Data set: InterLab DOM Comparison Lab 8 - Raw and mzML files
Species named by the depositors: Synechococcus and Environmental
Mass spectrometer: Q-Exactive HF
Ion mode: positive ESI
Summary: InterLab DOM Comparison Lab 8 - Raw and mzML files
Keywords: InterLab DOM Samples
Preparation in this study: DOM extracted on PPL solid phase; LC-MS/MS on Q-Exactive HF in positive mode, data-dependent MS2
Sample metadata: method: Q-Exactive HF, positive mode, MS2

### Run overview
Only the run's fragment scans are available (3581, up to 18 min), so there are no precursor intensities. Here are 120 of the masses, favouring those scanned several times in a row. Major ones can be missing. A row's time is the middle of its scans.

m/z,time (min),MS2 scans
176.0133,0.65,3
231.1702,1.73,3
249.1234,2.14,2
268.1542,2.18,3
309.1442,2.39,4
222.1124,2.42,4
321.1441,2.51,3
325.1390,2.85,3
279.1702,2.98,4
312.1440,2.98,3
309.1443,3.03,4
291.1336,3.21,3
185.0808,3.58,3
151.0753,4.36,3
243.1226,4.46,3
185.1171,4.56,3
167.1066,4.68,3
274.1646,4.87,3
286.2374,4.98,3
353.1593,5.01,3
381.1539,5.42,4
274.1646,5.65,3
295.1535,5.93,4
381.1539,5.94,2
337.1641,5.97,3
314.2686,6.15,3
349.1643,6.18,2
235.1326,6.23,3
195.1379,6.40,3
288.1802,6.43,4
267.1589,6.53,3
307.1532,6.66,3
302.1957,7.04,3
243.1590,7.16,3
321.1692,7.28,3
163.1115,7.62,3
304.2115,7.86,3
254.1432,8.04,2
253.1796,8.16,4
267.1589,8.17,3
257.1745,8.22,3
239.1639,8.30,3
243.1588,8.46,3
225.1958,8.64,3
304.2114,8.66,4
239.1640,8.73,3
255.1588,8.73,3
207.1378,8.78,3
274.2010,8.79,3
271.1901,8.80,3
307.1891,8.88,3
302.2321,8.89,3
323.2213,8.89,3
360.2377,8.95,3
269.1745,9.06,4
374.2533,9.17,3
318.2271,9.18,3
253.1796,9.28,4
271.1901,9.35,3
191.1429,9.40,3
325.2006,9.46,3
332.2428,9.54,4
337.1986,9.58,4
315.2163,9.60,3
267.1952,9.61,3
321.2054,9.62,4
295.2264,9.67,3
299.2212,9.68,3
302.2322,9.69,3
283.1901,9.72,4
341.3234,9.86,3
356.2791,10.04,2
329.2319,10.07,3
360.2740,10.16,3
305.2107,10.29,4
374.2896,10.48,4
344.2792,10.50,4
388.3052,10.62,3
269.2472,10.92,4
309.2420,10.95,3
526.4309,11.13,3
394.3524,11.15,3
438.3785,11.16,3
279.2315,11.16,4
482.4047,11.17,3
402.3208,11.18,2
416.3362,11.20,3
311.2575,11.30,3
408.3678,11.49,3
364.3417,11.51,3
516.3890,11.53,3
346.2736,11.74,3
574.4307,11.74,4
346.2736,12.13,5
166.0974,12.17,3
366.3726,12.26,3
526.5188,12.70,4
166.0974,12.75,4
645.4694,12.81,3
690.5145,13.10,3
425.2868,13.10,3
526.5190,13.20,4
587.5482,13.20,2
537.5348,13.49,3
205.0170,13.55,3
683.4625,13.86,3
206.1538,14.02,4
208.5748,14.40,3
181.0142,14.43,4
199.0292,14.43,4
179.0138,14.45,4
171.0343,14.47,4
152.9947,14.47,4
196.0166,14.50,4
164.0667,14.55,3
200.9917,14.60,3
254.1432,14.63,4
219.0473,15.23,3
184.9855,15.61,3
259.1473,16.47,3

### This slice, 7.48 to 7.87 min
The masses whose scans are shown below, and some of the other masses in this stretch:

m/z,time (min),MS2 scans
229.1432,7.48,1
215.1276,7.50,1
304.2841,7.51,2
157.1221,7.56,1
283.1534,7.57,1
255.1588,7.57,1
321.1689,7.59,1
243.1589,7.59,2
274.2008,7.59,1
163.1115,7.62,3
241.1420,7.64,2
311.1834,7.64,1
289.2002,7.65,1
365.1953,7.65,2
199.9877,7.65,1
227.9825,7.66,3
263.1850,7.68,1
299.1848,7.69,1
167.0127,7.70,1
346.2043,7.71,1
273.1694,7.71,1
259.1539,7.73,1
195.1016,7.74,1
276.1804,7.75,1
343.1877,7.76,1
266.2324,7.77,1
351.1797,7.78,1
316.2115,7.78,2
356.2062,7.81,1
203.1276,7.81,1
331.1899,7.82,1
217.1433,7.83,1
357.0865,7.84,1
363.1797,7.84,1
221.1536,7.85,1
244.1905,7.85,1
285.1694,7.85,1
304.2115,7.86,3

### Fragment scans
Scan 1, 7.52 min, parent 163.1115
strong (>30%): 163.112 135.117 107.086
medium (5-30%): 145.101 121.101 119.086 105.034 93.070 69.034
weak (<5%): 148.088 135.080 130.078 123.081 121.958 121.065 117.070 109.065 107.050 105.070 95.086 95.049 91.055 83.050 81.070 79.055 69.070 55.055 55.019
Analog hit: 3-(2-methylpropyl)-3a,4,5,6-tetrahydro-2-benzofuran-1(3h)-one | CC(C)CC1OC(=O)C2=CCCCC21 | [M+H-H2O]+ | delta -14.0157 | -CH2. That gives C11H15O+. The link is tentative.

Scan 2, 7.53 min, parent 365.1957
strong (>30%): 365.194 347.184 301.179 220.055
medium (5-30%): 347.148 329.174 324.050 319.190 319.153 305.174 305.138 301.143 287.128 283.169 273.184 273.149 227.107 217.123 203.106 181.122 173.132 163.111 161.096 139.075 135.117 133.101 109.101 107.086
Losses from the precursor: 2 H2O to 329.174, CH2O2 to 319.190, C2H4O2 to 305.174. Low-mass fragments fit 161.096 C11H13O+, 135.117 C10H15+, 133.101 C10H13+, 109.101 C8H13+, 107.086 C8H11+.

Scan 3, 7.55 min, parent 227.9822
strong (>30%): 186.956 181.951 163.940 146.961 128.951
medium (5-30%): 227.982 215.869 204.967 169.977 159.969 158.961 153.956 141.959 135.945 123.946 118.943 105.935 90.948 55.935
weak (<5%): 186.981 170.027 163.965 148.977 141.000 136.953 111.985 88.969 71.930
Likely inorganic or metal-containing ion. (p = 0.80)

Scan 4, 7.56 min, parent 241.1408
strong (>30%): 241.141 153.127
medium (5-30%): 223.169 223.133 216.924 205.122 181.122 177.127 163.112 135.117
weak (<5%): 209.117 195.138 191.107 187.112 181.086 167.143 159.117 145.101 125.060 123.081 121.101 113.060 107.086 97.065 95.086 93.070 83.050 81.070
[M+Na]+ of C11H22O4; best candidate, uncertain: 2-(2-hydroxyethoxy)ethyl heptanoate, CCCCCCC(=O)OCCOCCO. This ion alone may not settle the call. (p = 0.64)

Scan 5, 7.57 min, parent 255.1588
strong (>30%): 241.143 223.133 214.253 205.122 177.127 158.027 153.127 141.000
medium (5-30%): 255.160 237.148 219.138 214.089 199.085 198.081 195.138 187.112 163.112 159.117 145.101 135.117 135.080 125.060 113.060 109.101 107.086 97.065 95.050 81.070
Ion formula C14H23O4+; adduct and structure open. (p = 1.00)

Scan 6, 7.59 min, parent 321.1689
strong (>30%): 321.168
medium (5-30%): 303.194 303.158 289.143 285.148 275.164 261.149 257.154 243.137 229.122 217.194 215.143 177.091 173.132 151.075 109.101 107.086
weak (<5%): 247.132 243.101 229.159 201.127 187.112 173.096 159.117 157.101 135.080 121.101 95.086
Losses from the precursor: H2O to 303.158, CH2O2 to 275.164, C2H4O2 to 261.149, CH2O2 + H2O to 257.154. Low-mass fragments fit 157.101 C12H13+, 121.101 C9H13+, 109.101 C8H13+, 107.086 C8H11+, 95.086 C7H11+.

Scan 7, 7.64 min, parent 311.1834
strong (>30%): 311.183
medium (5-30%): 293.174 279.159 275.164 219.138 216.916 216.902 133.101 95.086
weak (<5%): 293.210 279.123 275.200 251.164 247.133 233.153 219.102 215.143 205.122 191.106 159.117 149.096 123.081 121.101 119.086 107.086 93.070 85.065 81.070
Losses from the precursor: H2O to 293.174, CH4O to 279.159, 2 H2O to 275.164, C2H4O2 to 251.164. Ion C15H28NaO5+, likely [M+Na]+ of C15H28O5; structure open. This ion alone may not settle the call. (p = 0.76)

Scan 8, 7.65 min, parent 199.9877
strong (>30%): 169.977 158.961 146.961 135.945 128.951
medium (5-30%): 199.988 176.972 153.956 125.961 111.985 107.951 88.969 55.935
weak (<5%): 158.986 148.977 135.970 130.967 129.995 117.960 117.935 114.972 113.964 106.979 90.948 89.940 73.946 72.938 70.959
Likely inorganic or metal-containing ion. (p = 0.80)

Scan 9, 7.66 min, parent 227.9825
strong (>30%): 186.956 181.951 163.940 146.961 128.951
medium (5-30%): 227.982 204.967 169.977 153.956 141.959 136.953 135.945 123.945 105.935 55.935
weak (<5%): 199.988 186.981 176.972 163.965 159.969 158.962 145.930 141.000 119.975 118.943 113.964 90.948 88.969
Likely inorganic or metal-containing ion. (p = 0.80)

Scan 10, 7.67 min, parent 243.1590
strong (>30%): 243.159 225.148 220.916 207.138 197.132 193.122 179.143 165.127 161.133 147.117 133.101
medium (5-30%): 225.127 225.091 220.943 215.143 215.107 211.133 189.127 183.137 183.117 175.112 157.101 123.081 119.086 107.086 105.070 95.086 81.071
Ion C13H23O4+, likely [M+H]+ of C13H22O4; structure open. (p = 0.91)

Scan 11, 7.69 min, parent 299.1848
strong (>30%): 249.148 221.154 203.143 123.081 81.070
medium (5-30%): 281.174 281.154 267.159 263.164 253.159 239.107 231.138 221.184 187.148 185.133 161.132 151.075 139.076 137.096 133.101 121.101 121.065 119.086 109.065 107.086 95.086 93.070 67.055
Fragment formulas: 249.148 C15H21O3+, 221.154 C14H21O2+. Ion formula C16H27O5+; adduct and structure open. (p = 1.00)

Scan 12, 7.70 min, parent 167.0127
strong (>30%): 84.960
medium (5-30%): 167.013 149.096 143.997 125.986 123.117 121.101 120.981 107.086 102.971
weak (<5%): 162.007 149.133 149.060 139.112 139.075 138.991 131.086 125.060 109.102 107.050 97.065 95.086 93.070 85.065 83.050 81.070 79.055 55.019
Likely inorganic or metal-containing ion. (p = 0.80)

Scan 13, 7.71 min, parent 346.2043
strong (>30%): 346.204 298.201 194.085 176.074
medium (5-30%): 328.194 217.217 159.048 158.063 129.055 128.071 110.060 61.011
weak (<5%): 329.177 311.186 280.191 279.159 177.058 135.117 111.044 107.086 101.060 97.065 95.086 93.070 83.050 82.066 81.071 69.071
Tentative composition C17H32NO4S+. (p = 0.87)

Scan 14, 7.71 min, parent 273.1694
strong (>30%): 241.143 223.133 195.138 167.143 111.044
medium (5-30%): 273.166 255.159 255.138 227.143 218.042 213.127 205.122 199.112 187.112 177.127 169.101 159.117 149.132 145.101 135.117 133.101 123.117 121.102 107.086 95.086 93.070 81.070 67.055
Ion C14H25O5+, likely [M+H]+ of C14H24O5; structure open. (p = 0.98)

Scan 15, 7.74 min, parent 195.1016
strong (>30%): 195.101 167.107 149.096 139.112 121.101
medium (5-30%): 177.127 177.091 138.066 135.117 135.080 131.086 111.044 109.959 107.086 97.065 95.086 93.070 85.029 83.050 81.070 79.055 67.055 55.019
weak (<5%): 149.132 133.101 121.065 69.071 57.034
Ion formula C11H15O3+; adduct and structure open. (p = 1.00)

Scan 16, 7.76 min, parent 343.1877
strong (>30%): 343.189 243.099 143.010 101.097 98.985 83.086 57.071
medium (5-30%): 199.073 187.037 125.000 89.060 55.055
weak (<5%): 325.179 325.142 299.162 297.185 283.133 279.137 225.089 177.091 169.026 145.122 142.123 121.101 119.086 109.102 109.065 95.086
Assigned product ions: 243.099 C8H20O6P+, 143.010 C2H8O5P+, 57.071 C4H9+. Ion C14H32O7P+, likely [M+H]+ of C14H31O7P; structure open. (p = 0.94)

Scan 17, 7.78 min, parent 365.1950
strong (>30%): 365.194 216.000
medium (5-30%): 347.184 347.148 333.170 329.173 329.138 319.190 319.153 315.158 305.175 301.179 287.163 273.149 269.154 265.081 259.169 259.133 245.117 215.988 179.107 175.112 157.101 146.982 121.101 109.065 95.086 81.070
Losses from the precursor: H2O to 347.184, CH4O to 333.170, C2H6O to 319.153, CH2O2 + H2O to 301.179. Low-mass fragments fit 157.101 C12H13+, 121.101 C9H13+, 109.065 C7H9O+, 95.086 C7H11+, 81.070 C6H9+.

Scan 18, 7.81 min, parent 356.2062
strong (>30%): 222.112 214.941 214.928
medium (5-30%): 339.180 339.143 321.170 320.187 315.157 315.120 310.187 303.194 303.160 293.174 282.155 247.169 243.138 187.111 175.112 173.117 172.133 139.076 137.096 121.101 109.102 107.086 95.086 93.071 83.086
Losses from the precursor: NH3 to 339.180, H2O + NH3 to 321.170. Peaks explained: 339.180 C18H27O6+, 321.170 C18H25O5+, 247.169 C16H23O2+, 222.112 C12H16NO3+, 172.133 C9H18NO2+, 107.086 C8H11+. Tentative composition C18H30NO6+. Some main peaks are unassigned, so the spectrum may be mixed.

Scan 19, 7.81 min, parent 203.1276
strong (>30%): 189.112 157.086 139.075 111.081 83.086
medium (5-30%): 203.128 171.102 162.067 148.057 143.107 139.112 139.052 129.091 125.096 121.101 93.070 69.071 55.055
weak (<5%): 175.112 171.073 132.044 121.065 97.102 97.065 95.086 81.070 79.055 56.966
Ion C10H19O4+, likely [M+H]+ of C10H18O4; structure open. (p = 0.96).
Ranked candidates for C10H18O4 [M+H]+:
8-ethoxy-8-oxooctanoic acid, CCOC(=O)CCCCCCC(=O)O: 0.18
Dimethyl suberate, COC(=O)CCCCCCC(=O)OC: 0.13
Sebacic acid, O=C(O)CCCCCCCCC(=O)O: 0.09
COC(=O)CCCCCCCC(=O)O: 0.08
not listed: 0.52

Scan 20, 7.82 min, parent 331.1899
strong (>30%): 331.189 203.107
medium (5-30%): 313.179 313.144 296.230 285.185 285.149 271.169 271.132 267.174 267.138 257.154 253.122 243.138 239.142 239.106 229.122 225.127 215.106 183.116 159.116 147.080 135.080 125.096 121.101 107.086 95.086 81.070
Fragment formulas: 313.179 C20H25O3+, 203.107 C13H15O2+. Ion formula C20H27O4+; adduct and structure open. (p = 0.99)

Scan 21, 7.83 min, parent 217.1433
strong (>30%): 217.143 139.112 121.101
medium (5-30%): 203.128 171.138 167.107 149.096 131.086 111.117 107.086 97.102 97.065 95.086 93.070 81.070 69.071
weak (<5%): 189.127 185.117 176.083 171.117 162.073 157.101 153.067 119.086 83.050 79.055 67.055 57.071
Assigned ions: 139.112 C9H15O+, 121.101 C9H13+. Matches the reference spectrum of 10-Methoxy-10-oxodecanoic acid. Formula C11H20O4, ion [M+H]+, structure COC(=O)CCCCCCCCC(=O)O. Lipid shorthand: FA 10:1;O2 methyl ester.

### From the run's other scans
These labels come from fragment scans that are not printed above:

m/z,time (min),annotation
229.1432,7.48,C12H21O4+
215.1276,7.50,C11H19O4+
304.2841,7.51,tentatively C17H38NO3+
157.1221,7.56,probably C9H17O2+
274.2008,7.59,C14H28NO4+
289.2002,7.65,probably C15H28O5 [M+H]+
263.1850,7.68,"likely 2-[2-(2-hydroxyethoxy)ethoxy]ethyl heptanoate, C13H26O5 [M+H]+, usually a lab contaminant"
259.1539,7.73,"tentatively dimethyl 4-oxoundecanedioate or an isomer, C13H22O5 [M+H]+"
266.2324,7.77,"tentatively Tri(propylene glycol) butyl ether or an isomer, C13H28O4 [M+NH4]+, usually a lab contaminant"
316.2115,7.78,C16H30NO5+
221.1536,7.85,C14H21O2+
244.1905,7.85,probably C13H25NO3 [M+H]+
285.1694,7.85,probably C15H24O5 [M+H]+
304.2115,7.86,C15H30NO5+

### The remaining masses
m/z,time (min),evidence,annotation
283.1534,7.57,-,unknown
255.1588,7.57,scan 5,C14H23O4+
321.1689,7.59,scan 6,unknown
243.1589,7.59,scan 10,probably C13H22O4 [M+H]+
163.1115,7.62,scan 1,C11H15O+
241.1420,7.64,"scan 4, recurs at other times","tentatively 2-(2-hydroxyethoxy)ethyl heptanoate, C11H22O4 [M+Na]+, usually a lab contaminant (perhaps background, or a peak's tail)"
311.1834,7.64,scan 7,probably C15H28O5 [M+Na]+
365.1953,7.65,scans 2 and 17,unknown
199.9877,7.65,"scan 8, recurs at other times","probably an inorganic or metal-containing ion (perhaps background, or a peak's tail)"
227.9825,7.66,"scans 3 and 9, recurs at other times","probably an inorganic or metal-containing ion (perhaps background, or a peak's tail)"
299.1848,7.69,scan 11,C16H27O5+
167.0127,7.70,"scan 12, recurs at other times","probably an inorganic or metal-containing ion (perhaps background, or a peak's tail)"
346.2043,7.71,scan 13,tentatively C17H32NO4S+
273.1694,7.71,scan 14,probably C14H24O5 [M+H]+
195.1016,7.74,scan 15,C11H15O3+
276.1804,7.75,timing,probably [M+NH4]+ of the molecule that gives 259.1539 (tentatively dimethyl 4-oxoundecanedioate or an isomer)
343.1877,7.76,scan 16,probably C14H31O7P [M+H]+
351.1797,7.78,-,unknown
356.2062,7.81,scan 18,tentatively C18H30NO6+ (the spectrum may be mixed)
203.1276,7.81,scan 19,probably C10H18O4 [M+H]+
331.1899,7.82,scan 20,C20H27O4+
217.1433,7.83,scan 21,"putatively 10-Methoxy-10-oxodecanoic acid, C11H20O4 [M+H]+, usually a lab contaminant"
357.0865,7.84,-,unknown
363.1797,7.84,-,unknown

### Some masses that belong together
- At 7.73 min, 2 masses probably come from one molecule, tentatively dimethyl 4-oxoundecanedioate or an isomer (C13H22O5): 259.1539 [M+H]+ and 276.1804 [M+NH4]+.